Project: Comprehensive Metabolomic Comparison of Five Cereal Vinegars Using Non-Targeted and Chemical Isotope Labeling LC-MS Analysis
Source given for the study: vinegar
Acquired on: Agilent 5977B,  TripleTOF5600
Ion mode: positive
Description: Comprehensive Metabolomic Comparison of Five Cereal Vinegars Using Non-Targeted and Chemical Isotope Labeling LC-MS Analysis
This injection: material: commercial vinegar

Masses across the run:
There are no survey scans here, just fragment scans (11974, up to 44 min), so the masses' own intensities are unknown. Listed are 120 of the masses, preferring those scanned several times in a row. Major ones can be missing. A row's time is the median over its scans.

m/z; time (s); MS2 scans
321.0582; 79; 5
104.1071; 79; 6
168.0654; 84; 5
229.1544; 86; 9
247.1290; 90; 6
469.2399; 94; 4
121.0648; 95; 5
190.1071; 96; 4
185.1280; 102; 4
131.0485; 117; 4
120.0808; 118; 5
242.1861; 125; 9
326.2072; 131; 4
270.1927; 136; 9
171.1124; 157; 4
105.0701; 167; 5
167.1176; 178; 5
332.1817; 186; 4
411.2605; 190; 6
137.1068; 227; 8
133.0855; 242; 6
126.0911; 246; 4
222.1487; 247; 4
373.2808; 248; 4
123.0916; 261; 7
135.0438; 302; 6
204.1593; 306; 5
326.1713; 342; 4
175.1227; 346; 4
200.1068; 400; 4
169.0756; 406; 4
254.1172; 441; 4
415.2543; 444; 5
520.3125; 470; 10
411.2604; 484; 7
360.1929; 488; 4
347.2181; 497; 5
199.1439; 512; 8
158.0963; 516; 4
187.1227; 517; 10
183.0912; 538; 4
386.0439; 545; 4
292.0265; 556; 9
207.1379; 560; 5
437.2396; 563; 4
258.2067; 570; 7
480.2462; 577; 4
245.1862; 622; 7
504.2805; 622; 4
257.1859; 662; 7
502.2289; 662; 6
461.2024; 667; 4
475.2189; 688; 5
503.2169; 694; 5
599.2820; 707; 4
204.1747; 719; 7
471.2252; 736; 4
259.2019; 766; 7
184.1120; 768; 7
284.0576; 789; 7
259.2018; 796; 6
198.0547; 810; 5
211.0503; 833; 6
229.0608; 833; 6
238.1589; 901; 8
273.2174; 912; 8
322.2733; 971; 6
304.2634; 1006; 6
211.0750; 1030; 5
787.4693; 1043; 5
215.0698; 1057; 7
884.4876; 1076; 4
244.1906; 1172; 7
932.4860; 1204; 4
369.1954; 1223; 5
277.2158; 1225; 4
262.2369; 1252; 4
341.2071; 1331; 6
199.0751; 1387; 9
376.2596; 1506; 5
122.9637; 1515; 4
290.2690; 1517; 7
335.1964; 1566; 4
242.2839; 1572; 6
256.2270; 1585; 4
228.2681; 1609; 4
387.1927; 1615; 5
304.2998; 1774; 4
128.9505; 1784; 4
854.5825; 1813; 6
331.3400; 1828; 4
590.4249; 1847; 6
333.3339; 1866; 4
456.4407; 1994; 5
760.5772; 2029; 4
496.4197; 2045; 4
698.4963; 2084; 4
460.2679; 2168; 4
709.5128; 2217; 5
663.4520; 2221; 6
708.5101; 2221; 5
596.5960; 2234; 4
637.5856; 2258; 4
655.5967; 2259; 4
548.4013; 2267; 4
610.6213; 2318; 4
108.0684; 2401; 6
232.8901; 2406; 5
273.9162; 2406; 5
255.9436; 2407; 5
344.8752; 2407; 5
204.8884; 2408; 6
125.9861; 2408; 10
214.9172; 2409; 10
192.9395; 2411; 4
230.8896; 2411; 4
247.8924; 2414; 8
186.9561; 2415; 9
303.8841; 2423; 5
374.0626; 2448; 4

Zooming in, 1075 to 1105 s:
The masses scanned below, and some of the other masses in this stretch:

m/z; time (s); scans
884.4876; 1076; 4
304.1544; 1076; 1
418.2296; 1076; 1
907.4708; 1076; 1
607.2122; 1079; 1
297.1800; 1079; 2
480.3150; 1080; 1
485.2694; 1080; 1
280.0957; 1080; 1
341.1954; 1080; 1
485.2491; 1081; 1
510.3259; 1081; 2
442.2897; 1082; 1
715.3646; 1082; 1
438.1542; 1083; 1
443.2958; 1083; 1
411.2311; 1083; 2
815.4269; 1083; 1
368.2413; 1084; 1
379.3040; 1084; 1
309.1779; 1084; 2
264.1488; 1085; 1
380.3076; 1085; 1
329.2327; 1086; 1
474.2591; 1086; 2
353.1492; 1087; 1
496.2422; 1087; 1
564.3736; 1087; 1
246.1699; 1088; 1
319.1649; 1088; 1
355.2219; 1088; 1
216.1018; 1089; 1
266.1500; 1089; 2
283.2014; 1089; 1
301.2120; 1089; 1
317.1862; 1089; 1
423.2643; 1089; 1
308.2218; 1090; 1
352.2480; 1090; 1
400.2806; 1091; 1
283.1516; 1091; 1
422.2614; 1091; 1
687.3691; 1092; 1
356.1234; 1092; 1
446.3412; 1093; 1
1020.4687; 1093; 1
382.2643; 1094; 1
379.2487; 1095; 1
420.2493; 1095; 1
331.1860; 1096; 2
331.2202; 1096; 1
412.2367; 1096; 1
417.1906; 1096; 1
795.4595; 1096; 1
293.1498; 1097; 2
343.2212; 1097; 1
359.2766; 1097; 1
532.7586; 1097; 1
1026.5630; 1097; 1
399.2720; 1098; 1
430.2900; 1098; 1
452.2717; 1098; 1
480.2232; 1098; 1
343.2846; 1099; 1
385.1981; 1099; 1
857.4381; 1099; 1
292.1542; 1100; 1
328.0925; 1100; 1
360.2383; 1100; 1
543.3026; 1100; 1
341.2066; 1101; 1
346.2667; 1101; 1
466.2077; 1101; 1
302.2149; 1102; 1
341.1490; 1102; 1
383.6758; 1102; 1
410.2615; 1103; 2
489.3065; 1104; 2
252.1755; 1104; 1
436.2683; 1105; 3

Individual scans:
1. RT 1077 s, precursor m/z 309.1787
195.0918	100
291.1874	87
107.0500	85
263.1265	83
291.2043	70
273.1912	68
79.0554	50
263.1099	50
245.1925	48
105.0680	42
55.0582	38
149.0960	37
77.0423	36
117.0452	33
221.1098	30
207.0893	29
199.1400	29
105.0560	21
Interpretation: Low-mass fragments fit 107.0500 C7H7O+, 79.0554 C6H7+. No formula scored well. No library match.

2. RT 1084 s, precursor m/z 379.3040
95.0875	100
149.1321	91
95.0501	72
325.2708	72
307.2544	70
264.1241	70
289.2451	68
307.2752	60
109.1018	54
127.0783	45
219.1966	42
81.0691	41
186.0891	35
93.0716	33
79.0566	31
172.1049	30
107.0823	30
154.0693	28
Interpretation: Low-mass fragments fit 149.1321 C11H17+, 109.1018 C8H13+, 95.0501 C6H7O+. No formula scored well. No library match.

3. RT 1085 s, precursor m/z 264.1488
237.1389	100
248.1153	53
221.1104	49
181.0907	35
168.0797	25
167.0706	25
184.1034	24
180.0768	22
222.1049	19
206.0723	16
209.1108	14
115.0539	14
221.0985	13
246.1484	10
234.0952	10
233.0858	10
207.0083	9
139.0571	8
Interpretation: Neutral losses: HCN to 237.1389. Low-mass fragments fit 115.0539 C9H7+. No formula scored well. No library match.

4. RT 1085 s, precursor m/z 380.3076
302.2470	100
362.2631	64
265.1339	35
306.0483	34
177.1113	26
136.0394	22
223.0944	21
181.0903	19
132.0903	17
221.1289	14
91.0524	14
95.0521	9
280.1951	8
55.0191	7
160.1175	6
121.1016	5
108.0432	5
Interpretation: Low-mass fragments fit 121.1016 C9H13+, 55.0191 C3H3O+. No formula scored well. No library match.

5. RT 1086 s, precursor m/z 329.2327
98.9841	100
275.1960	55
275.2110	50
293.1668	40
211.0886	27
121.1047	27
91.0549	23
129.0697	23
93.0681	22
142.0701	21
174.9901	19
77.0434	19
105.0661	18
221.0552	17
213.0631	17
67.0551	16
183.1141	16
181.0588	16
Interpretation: Low-mass fragments fit 129.0697 C10H9+, 91.0549 C7H7+, 67.0551 C5H7+. No formula scored well. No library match.

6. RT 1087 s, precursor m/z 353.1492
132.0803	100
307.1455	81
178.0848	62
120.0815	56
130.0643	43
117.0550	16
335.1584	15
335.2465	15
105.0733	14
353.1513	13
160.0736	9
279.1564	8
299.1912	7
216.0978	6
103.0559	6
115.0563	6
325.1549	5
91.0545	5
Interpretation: Ion C20H21N2O4+, likely [M+H]+ of C20H20N2O4; structure open. (p = 0.84). Likely class: Carboxylic acids and derivatives.
Assigned peaks: 91.0545 = C7H7+; 117.0550 = C5H9O3+; 120.0815 = C8H10N+; 130.0643 = C9H8N+; 132.0803 = C9H10N+; 307.1455 = C19H19N2O2+ (CH2O2 lost); 325.1549 = C19H21N2O3+ (CO lost); 353.1513 = C20H21N2O4+ (precursor)

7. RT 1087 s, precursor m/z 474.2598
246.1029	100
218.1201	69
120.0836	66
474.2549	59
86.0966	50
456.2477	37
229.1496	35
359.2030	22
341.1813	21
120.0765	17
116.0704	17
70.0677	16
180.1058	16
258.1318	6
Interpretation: Low-mass fragments fit 116.0704 C5H10NO2+, 86.0966 C5H12N+. No formula scored well. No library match.

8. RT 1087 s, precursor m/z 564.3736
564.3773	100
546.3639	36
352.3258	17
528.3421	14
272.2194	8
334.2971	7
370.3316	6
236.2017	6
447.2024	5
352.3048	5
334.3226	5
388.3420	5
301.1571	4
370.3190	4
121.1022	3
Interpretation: Tentative composition C28H54NO10+. (p = 0.69).
Candidates for C28H53NO10 [M+H]+, with the chance of each: 0.17 CCCCC(C)C(O)C(CC(C)CC(O)CCCCC(O)CC(O)C(C)N)OC(=O)CC(CC(=O)O)C(=O)O; 0.14 CCCCC(C)C(O)C(CC(C)CC(O)CCCCCC(O)C(O)C(C)N)OC(=O)CC(CC(=O)O)C(=O)O; 0.11 CCCCC(C)C(OC(=O)CC(CC(=O)O)C(=O)O)C(O)CC(C)CC(O)CCCCC(O)CC(O)C(C)N; 0.58 none of these
Assigned peaks: 121.1022 = C9H13+; 236.2017 = C15H26NO+; 301.1571 = C22H21O+; 334.2971 = C18H40NO4+; 370.3316 = C22H44NO3+; 388.3420 = C22H46NO4+; 546.3639 = C28H52NO9+ (H2O lost); 564.3773 = C28H54NO10+ (precursor)

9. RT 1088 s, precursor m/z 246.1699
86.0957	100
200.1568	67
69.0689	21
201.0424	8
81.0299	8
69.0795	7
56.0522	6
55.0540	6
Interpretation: Composition C12H24NO4+; not identified further. (p = 0.98).
Assigned peaks: 55.0540 = C4H7+; 69.0689 = C5H9+; 86.0957 = C5H12N+

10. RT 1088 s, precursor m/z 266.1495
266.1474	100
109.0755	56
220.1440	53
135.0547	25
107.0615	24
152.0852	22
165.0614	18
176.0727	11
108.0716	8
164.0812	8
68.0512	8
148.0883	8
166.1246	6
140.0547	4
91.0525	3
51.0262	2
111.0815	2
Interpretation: Neutral losses: CH2O2 to 220.1440. Formula candidates: C13H20N3O3+ 0.93. If right, neutral C13H19N3O3, [M+H]+. Under C13H20N3O3+: assigned product ions: 220.1440 C12H18N3O+, 164.0812 C8H10N3O+, 135.0547 C7H7N2O+, 109.0755 C6H9N2+, 107.0615 C6H7N2+. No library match.

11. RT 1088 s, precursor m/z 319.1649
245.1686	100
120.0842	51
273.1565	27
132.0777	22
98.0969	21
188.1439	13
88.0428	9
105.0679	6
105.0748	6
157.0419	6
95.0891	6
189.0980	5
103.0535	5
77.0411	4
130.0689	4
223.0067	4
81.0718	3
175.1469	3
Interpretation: Tentative composition C17H23N2O4+. The call may need more than this one scan. Some main peaks are unassigned, so the spectrum may be mixed.

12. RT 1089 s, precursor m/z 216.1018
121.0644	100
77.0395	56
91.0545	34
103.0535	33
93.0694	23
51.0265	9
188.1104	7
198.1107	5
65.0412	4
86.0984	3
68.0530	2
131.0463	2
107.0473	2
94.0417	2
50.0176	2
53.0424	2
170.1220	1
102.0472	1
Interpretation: Composition C13H14NO2+; not identified further. (p = 1.00).
Assigned peaks: 77.0395 = C6H5+; 91.0545 = C7H7+; 93.0694 = C7H9+; 103.0535 = C8H7+; 121.0644 = C8H9O+ (C5H5NO lost)

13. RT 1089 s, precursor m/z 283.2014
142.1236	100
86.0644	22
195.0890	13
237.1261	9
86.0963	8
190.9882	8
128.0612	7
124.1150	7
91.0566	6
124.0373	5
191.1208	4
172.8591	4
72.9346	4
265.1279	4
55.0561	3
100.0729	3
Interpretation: Tentative composition C15H27N2O3+. (p = 0.55).
Assigned peaks: 86.0963 = C5H12N+; 142.1236 = C8H16NO+; 195.0890 = C10H13NO3+•

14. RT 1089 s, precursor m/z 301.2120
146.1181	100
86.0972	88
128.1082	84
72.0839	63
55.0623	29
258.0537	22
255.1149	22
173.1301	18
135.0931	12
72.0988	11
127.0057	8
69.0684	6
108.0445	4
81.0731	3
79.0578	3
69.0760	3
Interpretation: Low-mass fragments fit 128.1082 C7H14NO+, 86.0972 C5H12N+. Formula candidates: C15H29N2O4+ 0.33. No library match.

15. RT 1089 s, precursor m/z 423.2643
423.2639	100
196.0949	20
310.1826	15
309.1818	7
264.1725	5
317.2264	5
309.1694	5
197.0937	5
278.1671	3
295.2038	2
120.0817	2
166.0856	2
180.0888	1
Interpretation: Ion C20H37N3NaO5+, likely [M+Na]+ of C20H37N3O5; structure open. What was isolated is the M+1 isotope of that ion. (p = 0.86)

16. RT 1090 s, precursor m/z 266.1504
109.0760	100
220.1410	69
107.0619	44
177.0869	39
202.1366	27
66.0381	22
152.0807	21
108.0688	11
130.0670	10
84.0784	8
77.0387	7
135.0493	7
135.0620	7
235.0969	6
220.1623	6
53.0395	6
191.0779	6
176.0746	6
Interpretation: Composition C13H20N3O3+; not identified further. A better scan would help confirm this.

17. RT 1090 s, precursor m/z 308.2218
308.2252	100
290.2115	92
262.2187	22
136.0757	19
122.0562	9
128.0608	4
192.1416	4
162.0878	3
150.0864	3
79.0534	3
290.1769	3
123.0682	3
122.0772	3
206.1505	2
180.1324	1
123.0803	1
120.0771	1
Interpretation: Neutral losses: H2O to 290.2115, CH2O2 to 262.2187. Formula candidates: C18H30NO3+ 0.96. If right, neutral C18H29NO3, [M+H]+. Under C18H30NO3+: assigned product ions: 290.2115 C18H28NO2+, 262.2187 C17H28NO+, 136.0757 C8H10NO+. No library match.

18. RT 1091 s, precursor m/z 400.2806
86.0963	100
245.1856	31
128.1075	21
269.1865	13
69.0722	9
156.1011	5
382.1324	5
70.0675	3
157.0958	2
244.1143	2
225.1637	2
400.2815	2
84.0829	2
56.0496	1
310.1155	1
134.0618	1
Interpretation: [M+H]+ of C20H37N3O5; a weak lead is CCCCC(NC(=O)C(CC(C)C)NC(=O)C(CC(C)C)NC(C)=O)C(=O)O or something close to it. (p = 0.50).
Candidates for C20H37N3O5 [M+H]+, with the chance of each: 0.15 CCCCC(NC(=O)C(CC(C)C)NC(=O)C(CC(C)C)NC(C)=O)C(=O)O; 0.85 none of these
Assigned peaks: 86.0963 = C5H12N+; 128.1075 = C7H14NO+; 156.1011 = C8H14NO2+; 245.1856 = C12H25N2O3+; 269.1865 = C14H25N2O3+; 400.2815 = C20H38N3O5+ (precursor)

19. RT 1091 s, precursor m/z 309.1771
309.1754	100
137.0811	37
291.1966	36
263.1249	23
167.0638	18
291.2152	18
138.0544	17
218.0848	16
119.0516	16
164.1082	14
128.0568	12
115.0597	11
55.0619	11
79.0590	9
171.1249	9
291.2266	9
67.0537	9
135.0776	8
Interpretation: Low-mass fragments fit 164.1082 C10H14NO+, 67.0537 C5H7+. No formula scored well. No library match.

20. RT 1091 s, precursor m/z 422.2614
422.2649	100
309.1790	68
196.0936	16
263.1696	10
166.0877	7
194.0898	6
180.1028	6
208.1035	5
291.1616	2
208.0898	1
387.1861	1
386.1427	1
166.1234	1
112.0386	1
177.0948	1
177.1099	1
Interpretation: Elutes with scan 18, and together they fit one molecule, C20H37N3O5, as [M+H]+ there and [M+Na]+ here. So this ion is probably C20H37N3NaO5+.
Assigned peaks: 166.0877 = C9H12NO2+; 180.1028 = C10H14NO2+; 194.0898 = C7H13N3NaO2+; 309.1790 = C14H26N2NaO4+; 422.2649 = C20H37N3NaO5+ (precursor)

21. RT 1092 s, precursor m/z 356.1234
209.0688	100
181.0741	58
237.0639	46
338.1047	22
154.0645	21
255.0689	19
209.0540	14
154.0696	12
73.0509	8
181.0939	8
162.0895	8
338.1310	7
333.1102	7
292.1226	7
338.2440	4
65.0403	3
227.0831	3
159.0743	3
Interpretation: Tentative composition C18H18N3O5+. (p = 0.69).
Candidates for C18H17N3O5 [M+H]+, with the chance of each: 0.07 COC(=O)C1(C#N)C(c2ccoc2)C(C(N)=O)N2C=C(C(C)=O)C=CC21; 0.03 CC(NC(=O)COC(=O)c1cccc2c1Nc1ccccc1N2)C(=O)O (in silico); 0.90 none of these
Assigned peaks: 154.0645 = C11H8N+; 181.0741 = C9H11NO3+•; 209.0688 = C10H11NO4+•; 237.0639 = C11H11NO5+•

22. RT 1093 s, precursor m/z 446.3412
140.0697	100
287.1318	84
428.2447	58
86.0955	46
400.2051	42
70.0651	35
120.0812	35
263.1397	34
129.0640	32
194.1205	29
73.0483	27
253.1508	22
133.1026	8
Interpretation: Low-mass fragments fit 120.0812 C8H10N+, 86.0955 C5H12N+, 70.0651 C4H8N+. No formula scored well. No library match.

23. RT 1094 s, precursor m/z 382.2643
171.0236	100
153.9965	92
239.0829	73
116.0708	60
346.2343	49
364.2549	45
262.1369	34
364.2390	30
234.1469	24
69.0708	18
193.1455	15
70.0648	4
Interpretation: Neutral losses: H2O to 364.2549. Low-mass fragments fit 116.0708 C5H10NO2+, 69.0708 C5H9+. No formula scored well. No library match.

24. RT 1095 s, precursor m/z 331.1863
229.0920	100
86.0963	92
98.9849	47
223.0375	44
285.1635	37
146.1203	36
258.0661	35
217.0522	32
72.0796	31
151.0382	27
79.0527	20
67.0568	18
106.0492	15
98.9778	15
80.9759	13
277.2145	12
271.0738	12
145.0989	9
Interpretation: Low-mass fragments fit 106.0492 C3H8NO3+, 86.0963 C5H12N+. No formula scored well. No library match.

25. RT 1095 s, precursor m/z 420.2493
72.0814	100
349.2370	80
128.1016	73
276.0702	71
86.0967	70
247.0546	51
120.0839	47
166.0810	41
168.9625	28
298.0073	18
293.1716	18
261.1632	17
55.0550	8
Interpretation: Low-mass fragments fit 86.0967 C5H12N+, 72.0814 C4H10N+, 55.0550 C4H7+. No formula scored well. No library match.

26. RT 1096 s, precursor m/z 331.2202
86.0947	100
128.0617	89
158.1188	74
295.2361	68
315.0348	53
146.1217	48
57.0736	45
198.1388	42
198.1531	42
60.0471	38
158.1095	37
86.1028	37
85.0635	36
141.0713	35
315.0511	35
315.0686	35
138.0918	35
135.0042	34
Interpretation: No formula scored well. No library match.

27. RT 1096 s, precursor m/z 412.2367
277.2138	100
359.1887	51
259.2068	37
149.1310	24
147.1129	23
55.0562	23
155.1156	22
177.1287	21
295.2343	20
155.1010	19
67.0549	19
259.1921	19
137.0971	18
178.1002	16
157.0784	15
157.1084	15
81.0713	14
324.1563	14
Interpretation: Low-mass fragments fit 147.1129 C6H15N2O2+, 137.0971 C9H13O+, 67.0549 C5H7+. No formula scored well. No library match.

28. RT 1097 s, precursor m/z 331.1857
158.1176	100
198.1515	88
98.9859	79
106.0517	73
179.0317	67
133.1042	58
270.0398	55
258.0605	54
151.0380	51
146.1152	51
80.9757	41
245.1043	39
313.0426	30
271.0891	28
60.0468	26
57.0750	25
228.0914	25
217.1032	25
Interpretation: No formula scored well. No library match.

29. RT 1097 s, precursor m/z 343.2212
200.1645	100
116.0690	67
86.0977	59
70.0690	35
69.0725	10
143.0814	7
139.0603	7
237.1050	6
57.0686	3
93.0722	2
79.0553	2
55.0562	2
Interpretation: Low-mass fragments fit 143.0814 C6H11N2O2+, 86.0977 C5H12N+. No formula scored well. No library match.

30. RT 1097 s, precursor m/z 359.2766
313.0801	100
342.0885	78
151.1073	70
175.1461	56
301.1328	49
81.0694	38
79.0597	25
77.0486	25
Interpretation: Low-mass fragments fit 151.1073 C5H15N2O3+, 81.0694 C6H9+. No formula scored well. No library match.

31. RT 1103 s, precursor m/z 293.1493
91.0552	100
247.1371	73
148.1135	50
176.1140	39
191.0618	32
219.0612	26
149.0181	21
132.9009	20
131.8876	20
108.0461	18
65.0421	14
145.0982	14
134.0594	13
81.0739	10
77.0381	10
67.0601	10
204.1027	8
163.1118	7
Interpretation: Low-mass fragments fit 91.0552 C7H7+, 77.0381 C6H5+. No formula scored well. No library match.

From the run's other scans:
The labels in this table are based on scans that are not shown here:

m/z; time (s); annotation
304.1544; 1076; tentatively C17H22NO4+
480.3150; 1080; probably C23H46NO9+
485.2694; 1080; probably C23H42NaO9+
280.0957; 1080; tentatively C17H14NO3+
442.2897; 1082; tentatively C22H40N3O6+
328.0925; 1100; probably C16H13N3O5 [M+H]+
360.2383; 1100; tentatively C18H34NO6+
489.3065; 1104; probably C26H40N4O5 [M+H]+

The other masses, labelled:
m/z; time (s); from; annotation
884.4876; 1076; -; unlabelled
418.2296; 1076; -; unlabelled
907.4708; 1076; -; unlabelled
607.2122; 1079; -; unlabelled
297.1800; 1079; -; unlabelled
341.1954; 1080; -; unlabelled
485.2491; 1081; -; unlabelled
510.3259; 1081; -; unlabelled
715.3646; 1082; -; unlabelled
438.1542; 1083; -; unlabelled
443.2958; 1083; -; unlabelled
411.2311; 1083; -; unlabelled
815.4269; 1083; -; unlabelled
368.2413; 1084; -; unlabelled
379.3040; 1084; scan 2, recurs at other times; unlabelled (perhaps background, or a peak's tail)
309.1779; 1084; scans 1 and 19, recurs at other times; unlabelled (perhaps background, or a peak's tail)
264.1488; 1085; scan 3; unlabelled
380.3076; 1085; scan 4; unlabelled
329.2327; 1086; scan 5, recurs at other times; unlabelled (perhaps background, or a peak's tail)
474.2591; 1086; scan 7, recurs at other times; unlabelled (perhaps background, or a peak's tail)
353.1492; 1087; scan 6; probably C20H20N2O4 [M+H]+
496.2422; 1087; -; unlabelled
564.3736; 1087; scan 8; tentatively C28H54NO10+
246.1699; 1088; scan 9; C12H24NO4+
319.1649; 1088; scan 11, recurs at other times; tentatively C17H23N2O4+ (the spectrum may be mixed) (perhaps background, or a peak's tail)
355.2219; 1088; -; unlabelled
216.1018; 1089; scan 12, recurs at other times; C13H14NO2+ (perhaps background, or a peak's tail)
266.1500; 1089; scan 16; probably C13H20N3O3+
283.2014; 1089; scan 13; tentatively C15H27N2O3+
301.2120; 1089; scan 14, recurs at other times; unlabelled (perhaps background, or a peak's tail)
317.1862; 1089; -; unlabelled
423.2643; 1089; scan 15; perhaps an isotope peak of C20H37N3NaO5+
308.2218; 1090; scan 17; unlabelled
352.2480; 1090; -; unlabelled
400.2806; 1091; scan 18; tentatively CCCCC(NC(=O)C(CC(C)C)NC(=O)C(CC(C)C)NC(C)=O)C(=O)O or an isomer, C20H37N3O5 [M+H]+
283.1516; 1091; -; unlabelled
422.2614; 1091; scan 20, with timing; probably [M+Na]+ of the molecule that gives 400.2806 (C20H37N3O5)
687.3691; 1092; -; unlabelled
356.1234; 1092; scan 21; tentatively C18H18N3O5+
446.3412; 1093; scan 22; unlabelled
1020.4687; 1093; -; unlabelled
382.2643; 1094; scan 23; unlabelled
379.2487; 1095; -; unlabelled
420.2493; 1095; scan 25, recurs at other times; unlabelled (perhaps background, or a peak's tail)
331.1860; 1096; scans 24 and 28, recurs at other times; unlabelled (perhaps background, or a peak's tail)
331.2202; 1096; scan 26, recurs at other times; unlabelled (perhaps background, or a peak's tail)
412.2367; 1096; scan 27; unlabelled
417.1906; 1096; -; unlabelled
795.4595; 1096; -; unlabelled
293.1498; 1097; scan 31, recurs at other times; unlabelled (perhaps background, or a peak's tail)
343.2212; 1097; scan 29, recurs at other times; unlabelled (perhaps background, or a peak's tail)
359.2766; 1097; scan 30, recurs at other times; unlabelled (perhaps background, or a peak's tail)
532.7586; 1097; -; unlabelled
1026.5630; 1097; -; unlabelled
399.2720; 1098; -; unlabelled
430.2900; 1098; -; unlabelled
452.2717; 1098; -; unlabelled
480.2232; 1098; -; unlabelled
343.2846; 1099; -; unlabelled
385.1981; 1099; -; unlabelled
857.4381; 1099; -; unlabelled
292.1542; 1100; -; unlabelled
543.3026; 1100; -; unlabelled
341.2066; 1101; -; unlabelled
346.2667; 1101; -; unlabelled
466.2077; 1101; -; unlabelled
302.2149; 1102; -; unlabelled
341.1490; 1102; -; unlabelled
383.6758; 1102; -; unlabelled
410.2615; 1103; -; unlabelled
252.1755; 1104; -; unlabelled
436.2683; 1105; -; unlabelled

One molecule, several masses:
- At 1091 s, 2 masses probably come from one molecule, tentatively CCCCC(NC(=O)C(CC(C)C)NC(=O)C(CC(C)C)NC(C)=O)C(=O)O or an isomer (C20H37N3O5): 400.2806 [M+H]+ and 422.2614 [M+Na]+.